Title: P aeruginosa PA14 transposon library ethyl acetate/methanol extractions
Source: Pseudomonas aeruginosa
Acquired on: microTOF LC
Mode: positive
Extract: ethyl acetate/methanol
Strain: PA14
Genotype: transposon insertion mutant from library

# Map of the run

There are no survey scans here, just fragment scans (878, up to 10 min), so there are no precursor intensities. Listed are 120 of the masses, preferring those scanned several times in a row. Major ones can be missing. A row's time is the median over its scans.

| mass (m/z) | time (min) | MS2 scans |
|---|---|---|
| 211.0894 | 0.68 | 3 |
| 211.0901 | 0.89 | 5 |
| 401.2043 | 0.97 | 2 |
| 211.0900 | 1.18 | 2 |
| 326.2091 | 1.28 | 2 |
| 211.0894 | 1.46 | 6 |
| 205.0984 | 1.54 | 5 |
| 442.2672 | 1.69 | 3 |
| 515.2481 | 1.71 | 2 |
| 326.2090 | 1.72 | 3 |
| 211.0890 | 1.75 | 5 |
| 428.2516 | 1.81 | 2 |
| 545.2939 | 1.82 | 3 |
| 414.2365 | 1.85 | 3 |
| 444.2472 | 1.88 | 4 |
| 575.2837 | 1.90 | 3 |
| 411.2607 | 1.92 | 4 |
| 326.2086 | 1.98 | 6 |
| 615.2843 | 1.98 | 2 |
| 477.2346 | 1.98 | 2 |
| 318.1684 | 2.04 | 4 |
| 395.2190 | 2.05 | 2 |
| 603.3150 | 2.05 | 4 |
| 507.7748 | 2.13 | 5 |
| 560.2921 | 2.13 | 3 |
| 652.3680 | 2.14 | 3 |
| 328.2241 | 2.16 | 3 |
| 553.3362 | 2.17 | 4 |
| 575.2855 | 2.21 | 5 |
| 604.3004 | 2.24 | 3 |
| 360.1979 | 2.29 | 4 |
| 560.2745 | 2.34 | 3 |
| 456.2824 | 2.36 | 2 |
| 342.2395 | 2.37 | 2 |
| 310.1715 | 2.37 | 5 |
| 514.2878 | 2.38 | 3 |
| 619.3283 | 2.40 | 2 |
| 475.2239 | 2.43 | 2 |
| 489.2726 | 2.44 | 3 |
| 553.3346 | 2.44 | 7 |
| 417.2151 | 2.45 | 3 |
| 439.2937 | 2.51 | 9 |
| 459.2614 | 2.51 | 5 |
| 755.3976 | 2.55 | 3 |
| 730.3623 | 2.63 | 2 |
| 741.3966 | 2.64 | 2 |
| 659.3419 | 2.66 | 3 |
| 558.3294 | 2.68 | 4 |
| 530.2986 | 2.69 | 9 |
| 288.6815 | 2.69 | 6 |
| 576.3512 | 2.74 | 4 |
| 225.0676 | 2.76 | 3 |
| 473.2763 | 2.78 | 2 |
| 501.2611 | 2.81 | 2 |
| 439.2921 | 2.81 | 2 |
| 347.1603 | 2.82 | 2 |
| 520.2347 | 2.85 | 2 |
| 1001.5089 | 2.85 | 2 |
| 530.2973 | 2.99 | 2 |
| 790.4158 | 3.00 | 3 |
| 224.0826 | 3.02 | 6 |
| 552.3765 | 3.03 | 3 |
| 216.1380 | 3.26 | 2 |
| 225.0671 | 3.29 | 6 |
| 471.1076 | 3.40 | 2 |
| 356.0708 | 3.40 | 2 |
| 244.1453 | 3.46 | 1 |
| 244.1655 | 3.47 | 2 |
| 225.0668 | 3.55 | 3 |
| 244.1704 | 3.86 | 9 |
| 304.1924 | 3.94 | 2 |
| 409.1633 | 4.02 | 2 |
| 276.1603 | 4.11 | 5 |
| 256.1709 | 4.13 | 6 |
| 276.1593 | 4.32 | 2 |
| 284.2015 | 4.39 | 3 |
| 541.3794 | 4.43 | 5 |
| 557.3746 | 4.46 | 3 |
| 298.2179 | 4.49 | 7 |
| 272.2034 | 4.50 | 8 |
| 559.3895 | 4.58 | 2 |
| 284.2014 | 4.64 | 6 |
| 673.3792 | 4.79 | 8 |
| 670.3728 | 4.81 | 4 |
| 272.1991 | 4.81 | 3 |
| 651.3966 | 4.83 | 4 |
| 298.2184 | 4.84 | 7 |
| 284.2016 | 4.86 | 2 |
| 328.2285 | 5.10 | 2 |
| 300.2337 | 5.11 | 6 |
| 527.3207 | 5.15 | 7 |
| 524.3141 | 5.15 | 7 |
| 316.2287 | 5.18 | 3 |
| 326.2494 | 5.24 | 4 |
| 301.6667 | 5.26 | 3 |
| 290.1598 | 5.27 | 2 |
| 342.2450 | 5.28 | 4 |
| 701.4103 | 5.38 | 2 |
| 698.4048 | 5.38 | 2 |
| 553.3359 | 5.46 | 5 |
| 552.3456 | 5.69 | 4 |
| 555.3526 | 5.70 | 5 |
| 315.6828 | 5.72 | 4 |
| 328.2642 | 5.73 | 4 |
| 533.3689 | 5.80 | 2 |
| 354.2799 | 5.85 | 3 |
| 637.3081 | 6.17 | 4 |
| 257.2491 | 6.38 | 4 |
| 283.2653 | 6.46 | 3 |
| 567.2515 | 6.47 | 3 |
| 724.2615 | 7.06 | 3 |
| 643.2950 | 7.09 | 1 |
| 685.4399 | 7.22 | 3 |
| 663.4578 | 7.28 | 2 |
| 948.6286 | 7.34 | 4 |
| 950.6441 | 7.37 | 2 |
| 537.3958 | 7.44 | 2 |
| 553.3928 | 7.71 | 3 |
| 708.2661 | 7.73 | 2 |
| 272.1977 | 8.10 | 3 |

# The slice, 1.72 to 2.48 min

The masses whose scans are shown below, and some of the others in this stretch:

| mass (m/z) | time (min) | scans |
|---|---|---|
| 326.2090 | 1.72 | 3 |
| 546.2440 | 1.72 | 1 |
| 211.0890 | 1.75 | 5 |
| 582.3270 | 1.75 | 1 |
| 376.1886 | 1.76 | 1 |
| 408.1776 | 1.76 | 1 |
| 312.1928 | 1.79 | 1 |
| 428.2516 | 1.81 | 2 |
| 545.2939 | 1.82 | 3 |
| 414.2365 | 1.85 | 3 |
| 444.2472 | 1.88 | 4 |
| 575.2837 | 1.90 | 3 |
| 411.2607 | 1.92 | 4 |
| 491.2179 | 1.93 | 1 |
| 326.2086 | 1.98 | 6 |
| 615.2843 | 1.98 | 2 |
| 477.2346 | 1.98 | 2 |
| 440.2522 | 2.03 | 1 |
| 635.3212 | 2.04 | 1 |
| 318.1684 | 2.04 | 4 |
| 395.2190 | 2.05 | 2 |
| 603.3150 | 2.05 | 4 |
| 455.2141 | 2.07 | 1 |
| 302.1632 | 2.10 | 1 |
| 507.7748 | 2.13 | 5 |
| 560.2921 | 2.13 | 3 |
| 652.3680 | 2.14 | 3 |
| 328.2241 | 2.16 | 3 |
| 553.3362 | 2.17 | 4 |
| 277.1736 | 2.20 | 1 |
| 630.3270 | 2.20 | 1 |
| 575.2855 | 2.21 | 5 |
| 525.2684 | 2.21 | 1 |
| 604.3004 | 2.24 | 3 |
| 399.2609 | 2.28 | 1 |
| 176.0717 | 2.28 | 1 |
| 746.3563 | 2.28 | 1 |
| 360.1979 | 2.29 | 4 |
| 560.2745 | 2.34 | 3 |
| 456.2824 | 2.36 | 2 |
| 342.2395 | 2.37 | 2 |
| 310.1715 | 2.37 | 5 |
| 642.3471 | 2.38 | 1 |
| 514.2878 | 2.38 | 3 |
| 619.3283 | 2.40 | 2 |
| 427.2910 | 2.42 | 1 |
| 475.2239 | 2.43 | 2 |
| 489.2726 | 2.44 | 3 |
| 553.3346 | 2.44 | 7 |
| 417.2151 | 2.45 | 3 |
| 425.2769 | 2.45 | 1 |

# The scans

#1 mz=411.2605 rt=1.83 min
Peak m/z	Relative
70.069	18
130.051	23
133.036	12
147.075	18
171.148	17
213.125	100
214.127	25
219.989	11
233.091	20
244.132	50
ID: Tentatively CC(C)C(N)C(=O)NC(C(=O)N1CCCC1C(=O)N1CCCC1C(=O)O)C(C)C or a related isomer (C20H34N4O5, [M+H]+). Estimated probability 0.69.
Fragment ions: 244.132: C10H18N3O4+ | 233.091: C7H13N4O5+ | 171.148: C9H19N2O+ | 147.075: C5H11N2O3+ | 130.051: C5H8NO3+

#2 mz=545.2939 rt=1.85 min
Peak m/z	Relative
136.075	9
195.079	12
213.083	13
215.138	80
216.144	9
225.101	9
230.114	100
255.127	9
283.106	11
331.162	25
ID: Ion C23H41N6O9+, likely [M+H]+ of C23H40N6O9; structure open. Estimated probability 0.92. Likely class: Carboxylic acids and derivatives. A better scan would help confirm this.
Candidates for C23H40N6O9 [M+H]+, with the chance of each: CC(C)C(NC(=O)C1CCCN1C(=O)C(NC(=O)C(CCC(N)=O)NC(=O)C(N)C(C)O)C(C)O)C(=O)O (in silico) (0.19) | something else (0.81)
Fragment ions: 331.162: C13H23N4O6+ | 255.127: C14H15N4O+ | 230.114: C9H16N3O4+ | 225.101: C14H13N2O+ | 215.138: C10H19N2O3+ | 213.083: C4H13N4O6+ | 195.079: C14H11O+ | 136.075: C8H10NO+

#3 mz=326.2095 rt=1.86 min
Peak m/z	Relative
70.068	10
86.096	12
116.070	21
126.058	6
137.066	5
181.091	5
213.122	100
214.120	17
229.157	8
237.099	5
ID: Tentatively Ile-Pro-Pro, CCC(C)C(N)C(=O)N1CCCC1C(=O)N1CCCC1C(=O)O or a related isomer (C16H27N3O4, [M+H]+). Estimated probability 0.51. Likely class: Polypeptides.
Candidates for C16H27N3O4 [M+H]+, with the chance of each: Ile-Pro-Pro, CCC(C)C(N)C(=O)N1CCCC1C(=O)N1CCCC1C(=O)O (0.33) | Leu-Pro-Pro, CC(C)CC(N)C(=O)N1CCCC1C(=O)N1CCCC1C(=O)O (0.30) | something else (0.37)
Fragment ions: 213.122: C10H17N2O3+ | 116.070: C5H10NO2+ | 86.096: C5H12N+

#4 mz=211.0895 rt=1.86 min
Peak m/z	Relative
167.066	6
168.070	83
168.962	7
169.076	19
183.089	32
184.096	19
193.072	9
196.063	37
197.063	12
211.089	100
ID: Likely Pyocyanin, C[n+]1c2ccccc2nc2c([O-])cccc21 (C13H10N2O, [M+H]+).

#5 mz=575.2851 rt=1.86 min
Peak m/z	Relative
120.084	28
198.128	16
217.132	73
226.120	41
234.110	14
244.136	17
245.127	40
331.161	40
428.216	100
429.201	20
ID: Tentatively NC(=O)CCC(NC(=O)C1CCCN1C(=O)C1CCCN1C(=O)C(N)Cc1ccccc1)C(=O)NC(CO)C(=O)O or a related isomer (C27H38N6O8, [M+H]+). Estimated probability 0.64. Likely class: Polypeptides. A better scan would help confirm this.
Fragment ions: 244.136: C15H18NO2+ | 226.120: C10H16N3O3+ | 217.132: C13H17N2O+ | 198.128: C14H16N+

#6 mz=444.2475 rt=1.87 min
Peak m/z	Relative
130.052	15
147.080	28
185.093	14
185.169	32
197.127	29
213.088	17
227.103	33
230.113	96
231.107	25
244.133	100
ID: Ion C19H34N5O7+, likely [M+H]+ of C19H33N5O7; structure open. A better scan would help confirm this. Estimated probability 0.91.
Candidates for C19H33N5O7 [M+H]+, with the chance of each: CC(C)C(NC(=O)C(N)C(C)O)C(=O)N1CCCC1C(=O)NC(CCC(N)=O)C(=O)O (in silico) (0.07) | CCC(C)C(NC(=O)C(N)CO)C(=O)N1CCCC1C(=O)NC(CCC(N)=O)C(=O)O (in silico) (0.05) | something else (0.88)
Fragment ions: 244.133: C15H18NO2+ | 231.107: C8H15N4O4+ | 230.113: C9H16N3O4+ | 227.103: C10H15N2O4+ | 213.088: C9H13N2O4+ | 197.127: C10H17N2O2+ | 185.093: C8H13N2O3+ | 147.080: C10H11O+

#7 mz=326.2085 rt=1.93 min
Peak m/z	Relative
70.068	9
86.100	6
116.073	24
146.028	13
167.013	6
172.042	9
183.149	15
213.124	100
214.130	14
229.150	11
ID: Ion C16H28N3O4+, likely [M+H]+ of C16H27N3O4; structure open. Estimated probability 0.80.
Candidates for C16H27N3O4 [M+H]+, with the chance of each: Ile-Pro-Pro, CCC(C)C(N)C(=O)N1CCCC1C(=O)N1CCCC1C(=O)O (0.38) | Leu-Pro-Pro, CC(C)CC(N)C(=O)N1CCCC1C(=O)N1CCCC1C(=O)O (0.30) | something else (0.32)
Fragment ions: 213.124: C10H17N2O3+ | 183.149: C10H19N2O+

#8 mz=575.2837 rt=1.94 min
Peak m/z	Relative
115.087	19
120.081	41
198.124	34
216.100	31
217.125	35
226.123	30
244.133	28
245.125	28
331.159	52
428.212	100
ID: Tentatively NC(=O)CCC(NC(=O)C1CCCN1C(=O)C1CCCN1C(=O)C(N)Cc1ccccc1)C(=O)NC(CO)C(=O)O or a related isomer (C27H38N6O8, [M+H]+). Estimated probability 0.68. Likely class: Polypeptides. A better scan would help confirm this.
Fragment ions: 245.125: C9H17N4O4+ | 244.133: C15H18NO2+ | 226.123: C15H16NO+ | 198.124: C9H16N3O2+ | 120.081: C8H10N+ | 115.087: C5H11N2O+

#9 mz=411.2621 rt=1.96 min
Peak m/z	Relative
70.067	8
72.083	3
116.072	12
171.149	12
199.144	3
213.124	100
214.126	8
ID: [M+H]+ of C20H34N4O5; probably CC(C)C(N)C(=O)NC(C(=O)N1CCCC1C(=O)N1CCCC1C(=O)O)C(C)C or a near isomer. Estimated probability 0.78. Likely class: Polypeptides.
Fragment ions: 213.124: C10H17N2O3+ | 171.149: C9H19N2O+ | 116.072: C5H10NO2+ | 70.067: C4H8N+

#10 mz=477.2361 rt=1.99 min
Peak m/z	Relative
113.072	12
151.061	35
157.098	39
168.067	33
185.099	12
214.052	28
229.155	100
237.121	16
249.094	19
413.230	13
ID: Ion C20H37N4O7S+, likely [M+H]+ of C20H36N4O7S; structure open. A better scan would help confirm this. Estimated probability 0.81.
Candidates for C20H36N4O7S [M+H]+, with the chance of each: CCC(C)C(NC(=O)C1CCCN1C(=O)C(CCS(C)=O)NC(=O)C(N)C(C)O)C(=O)O (in silico) (0.07) | CC(C)CC(NC(=O)C1CCCN1C(=O)C(CCS(C)=O)NC(=O)C(N)C(C)O)C(=O)O (in silico) (0.03) | something else (0.90)
Fragment ions: 229.155: C11H21N2O3+ | 214.052: C9H12NO3S+ | 185.099: C10H17OS+ | 157.098: C7H13N2O2+ | 113.072: C5H9N2O+

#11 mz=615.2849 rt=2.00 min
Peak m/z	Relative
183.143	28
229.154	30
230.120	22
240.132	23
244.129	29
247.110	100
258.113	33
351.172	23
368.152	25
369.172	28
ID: Ion C26H43N6O9S+, likely [M+H]+ of C26H42N6O9S; structure open. Estimated probability 0.82. Likely class: Polypeptides. A better scan would help confirm this.
Candidates for C26H42N6O9S [M+H]+, with the chance of each: CSCCC(NC(=O)C1CCCN1C(=O)C(CCC(=O)O)NC(=O)C(CCCCN)NC(=O)C1CCC(=O)N1)C(=O)O (in silico) (0.19) | something else (0.81)
Fragment ions: 244.129: C10H18N3O4+ | 230.120: C11H20NO2S+ | 229.154: C11H21N2O3+

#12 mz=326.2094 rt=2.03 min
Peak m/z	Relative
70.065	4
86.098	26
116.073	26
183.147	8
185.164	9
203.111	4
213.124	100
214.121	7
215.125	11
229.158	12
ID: Best ion formula, uncertain: C16H28N3O4+. Estimated probability 0.64.
Candidates for C16H27N3O4 [M+H]+, with the chance of each: Ile-Pro-Pro, CCC(C)C(N)C(=O)N1CCCC1C(=O)N1CCCC1C(=O)O (0.35) | Leu-Pro-Pro, CC(C)CC(N)C(=O)N1CCCC1C(=O)N1CCCC1C(=O)O (0.22) | something else (0.43)
Fragment ions: 214.121: C14H16NO+ | 213.124: C10H17N2O3+ | 185.164: C10H21N2O+ | 183.147: C10H19N2O+ | 86.098: C5H12N+ | 70.065: C4H8N+

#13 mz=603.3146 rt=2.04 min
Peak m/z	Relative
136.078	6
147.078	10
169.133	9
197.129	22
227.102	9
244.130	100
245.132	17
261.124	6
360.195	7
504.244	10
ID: [M+H]+ of C29H42N6O8; probably CC(C)C(N)C(=O)N1CCCC1C(=O)NC(Cc1ccc(O)cc1)C(=O)N1CCCC1C(=O)NC(CCC(N)=O)C(=O)O or a near isomer. Estimated probability 0.76. Likely class: Polypeptides.
Fragment ions: 504.244: C24H34N5O7+ | 197.129: C10H17N2O2+ | 169.133: C9H17N2O+ | 147.078: C5H11N2O3+

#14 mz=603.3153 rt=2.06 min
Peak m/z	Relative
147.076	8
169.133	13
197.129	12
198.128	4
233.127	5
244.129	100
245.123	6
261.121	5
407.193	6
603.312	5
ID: [M+H]+ of C29H42N6O8; probably CC(C)C(N)C(=O)N1CCCC1C(=O)NC(Cc1ccc(O)cc1)C(=O)N1CCCC1C(=O)NC(CCC(N)=O)C(=O)O or a near isomer. Estimated probability 0.76. Likely class: Polypeptides.
Fragment ions: 603.312: C29H43N6O8+ precursor | 244.129: C10H18N3O4+ | 233.127: C13H17N2O2+ | 197.129: C10H17N2O2+ | 169.133: C9H17N2O+ | 147.076: C5H11N2O3+

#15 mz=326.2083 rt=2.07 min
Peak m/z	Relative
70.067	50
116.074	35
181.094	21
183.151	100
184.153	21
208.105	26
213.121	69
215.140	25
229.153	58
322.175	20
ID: Ion C16H28N3O4+, likely [M+H]+ of C16H27N3O4; structure open.

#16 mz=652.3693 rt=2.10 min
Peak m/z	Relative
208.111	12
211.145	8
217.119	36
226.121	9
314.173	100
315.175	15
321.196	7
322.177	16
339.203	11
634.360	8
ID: Ion C30H50N7O9+, likely [M+H]+ of C30H49N7O9; structure open. Estimated probability 0.89. Likely class: Polypeptides.
Candidates for C30H49N7O9 [M+H]+, with the chance of each: CC(C)CC(NC(=O)C1CCCN1C(=O)C(N)CCC(N)=O)C(=O)N1CCCC1C(=O)N1CCCC1C(=O)NC(C(=O)O)C(C)O (in silico) (0.13) | something else (0.87)
Fragment ions: 634.360: C30H48N7O8+ | 211.145: C11H19N2O2+ | 208.111: C15H14N+

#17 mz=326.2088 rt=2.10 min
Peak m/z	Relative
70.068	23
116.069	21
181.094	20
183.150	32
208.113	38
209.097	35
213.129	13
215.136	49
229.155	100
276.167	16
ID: Ion C16H28N3O4+, likely [M+H]+ of C16H27N3O4; structure open. A better scan would help confirm this. Estimated probability 0.81.
Candidates for C16H27N3O4 [M+H]+, with the chance of each: Ile-Pro-Pro, CCC(C)C(N)C(=O)N1CCCC1C(=O)N1CCCC1C(=O)O (0.27) | Leu-Pro-Pro, CC(C)CC(N)C(=O)N1CCCC1C(=O)N1CCCC1C(=O)O (0.25) | something else (0.48)
Fragment ions: 229.155: C11H21N2O3+ | 213.129: C15H17O+ | 208.113: C15H14N+ | 183.150: C10H19N2O+ | 116.069: C5H10NO2+

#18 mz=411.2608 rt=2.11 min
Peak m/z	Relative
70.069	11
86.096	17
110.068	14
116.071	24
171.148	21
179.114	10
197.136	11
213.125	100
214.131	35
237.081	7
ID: Best ion formula, uncertain: C20H35N4O5+. Estimated probability 0.59.
Candidates for C20H34N4O5 [M+H]+, with the chance of each: CC(C)C(N)C(=O)NC(C(=O)N1CCCC1C(=O)N1CCCC1C(=O)O)C(C)C (0.43) | something else (0.57)
Fragment ions: 179.114: C5H15N4O3+ | 171.148: C9H19N2O+ | 116.071: C5H10NO2+ | 86.096: C5H12N+

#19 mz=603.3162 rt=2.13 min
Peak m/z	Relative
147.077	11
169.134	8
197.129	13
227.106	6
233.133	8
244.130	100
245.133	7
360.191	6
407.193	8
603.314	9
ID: [M+H]+ of C29H42N6O8; probably CC(C)C(N)C(=O)N1CCCC1C(=O)NC(Cc1ccc(O)cc1)C(=O)N1CCCC1C(=O)NC(CCC(N)=O)C(=O)O or a near isomer. Estimated probability 0.77. Likely class: Polypeptides.
Fragment ions: 603.314: C29H43N6O8+ precursor | 244.130: C10H18N3O4+ | 233.133: C18H17+ | 197.129: C10H17N2O2+ | 169.134: C9H17N2O+ | 147.077: C5H11N2O3+

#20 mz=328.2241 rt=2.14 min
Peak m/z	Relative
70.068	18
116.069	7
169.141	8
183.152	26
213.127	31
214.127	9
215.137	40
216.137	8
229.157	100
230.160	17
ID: Best ion formula, uncertain: C16H30N3O4+. Estimated probability 0.59.
Candidates for C16H29N3O4 [M+H]+, with the chance of each: CCC(C)C(NC(=O)C1CCCN1C(=O)C(N)C(C)C)C(=O)O (0.19) | Diprotin B, CC(C)CC(NC(=O)C1CCCN1C(=O)C(N)C(C)C)C(=O)O (0.13) | Ile-Pro-Val, CCC(C)C(N)C(=O)N1CCCC1C(=O)NC(C(=O)O)C(C)C (0.07) | something else (0.61)
Fragment ions: 229.157: C11H21N2O3+ | 216.137: C14H18NO+ | 215.137: C10H19N2O3+ | 213.127: C15H17O+ | 116.069: C5H10NO2+

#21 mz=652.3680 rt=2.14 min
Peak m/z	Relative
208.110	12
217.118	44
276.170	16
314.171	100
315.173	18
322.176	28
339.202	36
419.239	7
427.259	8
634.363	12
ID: Ion C30H50N7O9+, likely [M+H]+ of C30H49N7O9; structure open. Estimated probability 0.87. Likely class: Polypeptides.
Candidates for C30H49N7O9 [M+H]+, with the chance of each: CC(C)CC(NC(=O)C1CCCN1C(=O)C(N)CCC(N)=O)C(=O)N1CCCC1C(=O)N1CCCC1C(=O)NC(C(=O)O)C(C)O (in silico) (0.13) | something else (0.87)
Fragment ions: 634.363: C30H48N7O8+ | 276.170: C15H22N3O2+

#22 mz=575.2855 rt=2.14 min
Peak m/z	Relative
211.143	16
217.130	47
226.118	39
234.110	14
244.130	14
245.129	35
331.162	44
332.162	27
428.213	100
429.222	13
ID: Tentatively NC(=O)CCC(NC(=O)C1CCCN1C(=O)C1CCCN1C(=O)C(N)Cc1ccccc1)C(=O)NC(CO)C(=O)O or a related isomer (C27H38N6O8, [M+H]+). Estimated probability 0.65. Likely class: Polypeptides. A better scan would help confirm this.
Fragment ions: 245.129: C14H17N2O2+ | 244.130: C10H18N3O4+ | 226.118: C10H16N3O3+ | 217.130: C8H17N4O3+ | 211.143: C11H19N2O2+

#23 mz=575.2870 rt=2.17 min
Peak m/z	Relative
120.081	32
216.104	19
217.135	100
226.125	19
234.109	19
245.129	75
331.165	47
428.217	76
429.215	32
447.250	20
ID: Tentatively NC(=O)CCC(NC(=O)C1CCCN1C(=O)C1CCCN1C(=O)C(N)Cc1ccccc1)C(=O)NC(CO)C(=O)O or a related isomer (C27H38N6O8, [M+H]+). A better scan would help confirm this. Estimated probability 0.59.
Fragment ions: 429.215: C22H29N4O5+ | 245.129: C14H17N2O2+ | 234.109: C8H16N3O5+ | 217.135: C13H17N2O+ | 216.104: C13H14NO2+ | 120.081: C8H10N+

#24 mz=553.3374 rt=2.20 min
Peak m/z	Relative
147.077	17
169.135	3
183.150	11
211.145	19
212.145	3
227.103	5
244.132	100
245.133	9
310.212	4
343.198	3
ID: Tentatively CC(C)CC(N)C(=O)N1CCCC1C(=O)NC(C(=O)N1CCCC1C(=O)NC(CCC(N)=O)C(=O)O)C(C)C or a related isomer (C26H44N6O7, [M+H]+). Estimated probability 0.54.
Fragment ions: 310.212: C16H28N3O3+ | 211.145: C11H19N2O2+ | 183.150: C10H19N2O+ | 147.077: C5H11N2O3+

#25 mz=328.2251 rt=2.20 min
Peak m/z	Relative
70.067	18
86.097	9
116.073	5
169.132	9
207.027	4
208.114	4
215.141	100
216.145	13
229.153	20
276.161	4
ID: Ion C16H30N3O4+, likely [M+H]+ of C16H29N3O4; structure open. Estimated probability 0.94.
Candidates for C16H29N3O4 [M+H]+, with the chance of each: Ile-Pro-Val, CCC(C)C(N)C(=O)N1CCCC1C(=O)NC(C(=O)O)C(C)C (0.29) | Leu-Pro-Val, CC(C)CC(N)C(=O)N1CCCC1C(=O)NC(C(=O)O)C(C)C (0.10) | CCC(C)C(NC(=O)C1CCCN1C(=O)C(N)C(C)C)C(=O)O (0.03) | something else (0.58)
Fragment ions: 229.153: C11H21N2O3+ | 169.132: C9H17N2O+ | 86.097: C5H12N+

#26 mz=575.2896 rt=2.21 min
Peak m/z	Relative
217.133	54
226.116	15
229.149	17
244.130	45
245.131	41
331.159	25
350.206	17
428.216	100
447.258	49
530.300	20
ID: Tentatively NC(=O)CCC(NC(=O)C1CCCN1C(=O)C1CCCN1C(=O)C(N)Cc1ccccc1)C(=O)NC(CO)C(=O)O or a related isomer (C27H38N6O8, [M+H]+). Estimated probability 0.66. Likely class: Polypeptides. A better scan would help confirm this.
Fragment ions: 217.133: C13H17N2O+

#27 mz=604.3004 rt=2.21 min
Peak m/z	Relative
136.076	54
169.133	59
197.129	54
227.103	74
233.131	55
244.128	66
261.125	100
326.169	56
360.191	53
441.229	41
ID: [M+H]+ of C29H41N5O9; probably beta-casochemotide-1, CC(C)C(NC(=O)C1CCCN1C(=O)C(N)Cc1ccc(O)cc1)C(=O)NC(CCC(=O)O)C(=O)N1CCCC1C(=O)O or a near isomer. Estimated probability 0.71. Likely class: Polypeptides.
Fragment ions: 227.103: C10H15N2O4+ | 197.129: C10H17N2O2+ | 169.133: C9H17N2O+ | 136.076: C8H10NO+

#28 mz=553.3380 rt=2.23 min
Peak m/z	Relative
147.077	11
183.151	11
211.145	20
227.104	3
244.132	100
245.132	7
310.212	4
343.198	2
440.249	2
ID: Tentatively CC(C)CC(N)C(=O)N1CCCC1C(=O)NC(C(=O)N1CCCC1C(=O)NC(CCC(N)=O)C(=O)O)C(C)C or a related isomer (C26H44N6O7, [M+H]+). Estimated probability 0.54.
Fragment ions: 245.132: C19H17+ | 211.145: C11H19N2O2+ | 183.151: C10H19N2O+ | 147.077: C5H11N2O3+

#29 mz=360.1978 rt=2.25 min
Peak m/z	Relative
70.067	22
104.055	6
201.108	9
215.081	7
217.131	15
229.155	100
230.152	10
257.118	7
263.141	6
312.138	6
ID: Best ion formula, uncertain: C16H30N3O4S+. Estimated probability 0.58.
Candidates for C16H29N3O4S [M+H]+, with the chance of each: Met-Pro-Ile, CCC(C)C(NC(=O)C1CCCN1C(=O)C(N)CCSC)C(=O)O (0.38) | Met-Pro-Leu, CSCCC(N)C(=O)N1CCCC1C(=O)NC(CC(C)C)C(=O)O (0.05) | something else (0.57)
Fragment ions: 312.138: C14H22N3O3S+ | 257.118: C13H21O3S+ | 229.155: C11H21N2O3+ | 70.067: C4H8N+

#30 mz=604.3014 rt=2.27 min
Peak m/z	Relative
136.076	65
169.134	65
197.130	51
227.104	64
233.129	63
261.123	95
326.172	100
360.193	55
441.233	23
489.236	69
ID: Tentatively beta-casochemotide-1, CC(C)C(NC(=O)C1CCCN1C(=O)C(N)Cc1ccc(O)cc1)C(=O)NC(CCC(=O)O)C(=O)N1CCCC1C(=O)O or a related isomer (C29H41N5O9, [M+H]+). Estimated probability 0.68. Likely class: Polypeptides. A better scan would help confirm this.
Fragment ions: 489.236: C24H33N4O7+ | 261.123: C14H17N2O3+ | 233.129: C13H17N2O2+ | 227.104: C10H15N2O4+ | 197.130: C10H17N2O2+ | 169.134: C9H17N2O+ | 136.076: C8H10NO+

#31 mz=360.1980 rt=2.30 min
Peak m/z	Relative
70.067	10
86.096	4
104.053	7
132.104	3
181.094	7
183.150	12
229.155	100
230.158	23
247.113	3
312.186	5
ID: Best ion formula, uncertain: C16H30N3O4S+. A better scan would help confirm this. Estimated probability 0.63.
Candidates for C16H29N3O4S [M+H]+, with the chance of each: Met-Pro-Ile, CCC(C)C(NC(=O)C1CCCN1C(=O)C(N)CCSC)C(=O)O (0.21) | Met-Pro-Leu, CSCCC(N)C(=O)N1CCCC1C(=O)NC(CC(C)C)C(=O)O (0.06) | CSCCC(N)C(=O)N1CCC(C(=O)NC(C(=O)O)C(C)C)CC1 (0.03) | something else (0.70)
Fragment ions: 229.155: C11H21N2O3+ | 183.150: C10H19N2O+ | 104.053: C4H10NS+ | 86.096: C5H12N+

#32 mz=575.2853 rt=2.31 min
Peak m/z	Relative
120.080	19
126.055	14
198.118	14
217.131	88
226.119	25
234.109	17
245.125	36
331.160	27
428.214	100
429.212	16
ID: Tentatively NC(=O)CCC(NC(=O)C1CCCN1C(=O)C1CCCN1C(=O)C(N)Cc1ccccc1)C(=O)NC(CO)C(=O)O or a related isomer (C27H38N6O8, [M+H]+). Estimated probability 0.62. Likely class: Polypeptides. A better scan would help confirm this.
Fragment ions: 245.125: C9H17N4O4+ | 234.109: C8H16N3O5+ | 226.119: C10H16N3O3+ | 126.055: C6H8NO2+ | 120.080: C8H10N+

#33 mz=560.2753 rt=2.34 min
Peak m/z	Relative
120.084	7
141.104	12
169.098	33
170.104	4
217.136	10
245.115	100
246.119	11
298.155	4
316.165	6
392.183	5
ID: [M+H]+ of C27H37N5O8; probably CC(N)C(=O)N1CCCC1C(=O)NC(Cc1ccccc1)C(=O)N1CCCC1C(=O)NC(CCC(=O)O)C(=O)O or a near isomer. Estimated probability 0.76.
Fragment ions: 298.155: C17H20N3O2+ | 217.136: C13H17N2O+ | 169.098: C8H13N2O2+ | 141.104: C7H13N2O+

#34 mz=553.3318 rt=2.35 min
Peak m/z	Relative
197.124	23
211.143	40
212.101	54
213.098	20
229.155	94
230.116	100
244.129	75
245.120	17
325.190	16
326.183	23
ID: Ion C26H45N6O7+, likely [M+H]+ of C26H44N6O7; structure open. A better scan would help confirm this. Estimated probability 0.75.
Candidates for C26H44N6O7 [M+H]+, with the chance of each: CC(C)CC(N)C(=O)N1CCCC1C(=O)NC(C(=O)N1CCCC1C(=O)NC(CCC(N)=O)C(=O)O)C(C)C (0.27) | CCC(C)C(N)C(=O)N1CCCC1C(=O)NC(C(=O)N1CCCC1C(=O)NC(CCC(N)=O)C(=O)O)C(C)C (in silico) (0.06) | something else (0.67)
Fragment ions: 326.183: C14H24N5O4+ | 325.190: C15H25N4O4+ | 244.129: C10H18N3O4+ | 229.155: C11H21N2O3+ | 211.143: C11H19N2O2+ | 197.124: C5H17N4O4+

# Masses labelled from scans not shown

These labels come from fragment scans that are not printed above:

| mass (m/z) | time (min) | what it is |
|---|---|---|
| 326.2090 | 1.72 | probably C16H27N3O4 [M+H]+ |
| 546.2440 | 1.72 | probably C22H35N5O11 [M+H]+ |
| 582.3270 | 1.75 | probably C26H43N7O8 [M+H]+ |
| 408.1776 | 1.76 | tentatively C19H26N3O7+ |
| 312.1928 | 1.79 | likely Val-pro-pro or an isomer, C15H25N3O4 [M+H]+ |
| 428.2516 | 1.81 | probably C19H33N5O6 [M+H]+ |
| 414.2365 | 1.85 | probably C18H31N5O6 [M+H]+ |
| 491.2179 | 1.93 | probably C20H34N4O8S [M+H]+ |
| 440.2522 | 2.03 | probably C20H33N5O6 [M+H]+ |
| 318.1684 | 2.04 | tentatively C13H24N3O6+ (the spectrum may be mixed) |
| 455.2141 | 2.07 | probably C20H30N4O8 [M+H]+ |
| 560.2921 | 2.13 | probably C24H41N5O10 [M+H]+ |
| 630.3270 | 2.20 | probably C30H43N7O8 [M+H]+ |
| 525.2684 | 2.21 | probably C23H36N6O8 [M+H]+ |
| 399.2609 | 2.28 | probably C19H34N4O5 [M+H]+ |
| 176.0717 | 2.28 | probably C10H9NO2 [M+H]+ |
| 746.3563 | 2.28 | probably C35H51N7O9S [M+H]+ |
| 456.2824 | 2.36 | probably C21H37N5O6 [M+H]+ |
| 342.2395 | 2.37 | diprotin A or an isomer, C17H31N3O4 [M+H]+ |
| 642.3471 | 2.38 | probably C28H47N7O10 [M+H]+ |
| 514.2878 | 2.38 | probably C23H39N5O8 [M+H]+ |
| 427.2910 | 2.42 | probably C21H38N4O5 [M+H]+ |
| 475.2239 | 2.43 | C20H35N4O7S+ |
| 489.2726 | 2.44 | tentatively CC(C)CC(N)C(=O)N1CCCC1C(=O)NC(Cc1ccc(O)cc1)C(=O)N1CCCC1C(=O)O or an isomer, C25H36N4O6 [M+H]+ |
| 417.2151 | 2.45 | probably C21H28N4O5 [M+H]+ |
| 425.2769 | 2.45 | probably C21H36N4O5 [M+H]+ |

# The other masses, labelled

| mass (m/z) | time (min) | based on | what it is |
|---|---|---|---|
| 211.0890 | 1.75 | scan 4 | likely Pyocyanin, C13H10N2O [M+H]+ |
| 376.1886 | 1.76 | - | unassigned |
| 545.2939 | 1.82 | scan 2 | probably C23H40N6O9 [M+H]+ |
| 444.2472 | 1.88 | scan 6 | probably C19H33N5O7 [M+H]+ |
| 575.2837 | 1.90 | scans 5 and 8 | tentatively NC(=O)CCC(NC(=O)C1CCCN1C(=O)C1CCCN1C(=O)C(N)Cc1ccccc1)C(=O)NC(CO)C(=O)O or an isomer, C27H38N6O8 [M+H]+ |
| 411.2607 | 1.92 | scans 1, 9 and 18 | likely CC(C)C(N)C(=O)NC(C(=O)N1CCCC1C(=O)N1CCCC1C(=O)O)C(C)C or an isomer, C20H34N4O5 [M+H]+ |
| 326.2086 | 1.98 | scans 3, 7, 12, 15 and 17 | tentatively Ile-Pro-Pro or an isomer, C16H27N3O4 [M+H]+ |
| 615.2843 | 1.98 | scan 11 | probably C26H42N6O9S [M+H]+ |
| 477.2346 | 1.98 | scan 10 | probably C20H36N4O7S [M+H]+ |
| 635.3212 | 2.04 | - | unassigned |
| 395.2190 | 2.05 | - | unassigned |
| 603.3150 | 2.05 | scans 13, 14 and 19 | likely CC(C)C(N)C(=O)N1CCCC1C(=O)NC(Cc1ccc(O)cc1)C(=O)N1CCCC1C(=O)NC(CCC(N)=O)C(=O)O or an isomer, C29H42N6O8 [M+H]+ |
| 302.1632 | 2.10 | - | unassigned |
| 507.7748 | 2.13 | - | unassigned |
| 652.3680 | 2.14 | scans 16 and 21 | probably C30H49N7O9 [M+H]+ |
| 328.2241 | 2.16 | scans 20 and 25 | probably C16H29N3O4 [M+H]+ |
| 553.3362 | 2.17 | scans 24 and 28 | tentatively CC(C)CC(N)C(=O)N1CCCC1C(=O)NC(C(=O)N1CCCC1C(=O)NC(CCC(N)=O)C(=O)O)C(C)C or an isomer, C26H44N6O7 [M+H]+ |
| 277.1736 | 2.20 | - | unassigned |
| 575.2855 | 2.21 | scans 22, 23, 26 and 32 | tentatively NC(=O)CCC(NC(=O)C1CCCN1C(=O)C1CCCN1C(=O)C(N)Cc1ccccc1)C(=O)NC(CO)C(=O)O or an isomer, C27H38N6O8 [M+H]+ |
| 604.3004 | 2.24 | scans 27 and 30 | likely beta-casochemotide-1 or an isomer, C29H41N5O9 [M+H]+ |
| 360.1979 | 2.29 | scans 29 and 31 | tentatively C16H30N3O4S+ |
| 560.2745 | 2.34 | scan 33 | likely CC(N)C(=O)N1CCCC1C(=O)NC(Cc1ccccc1)C(=O)N1CCCC1C(=O)NC(CCC(=O)O)C(=O)O or an isomer, C27H37N5O8 [M+H]+ |
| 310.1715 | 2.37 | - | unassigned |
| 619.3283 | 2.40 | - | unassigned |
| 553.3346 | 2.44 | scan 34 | probably C26H44N6O7 [M+H]+ |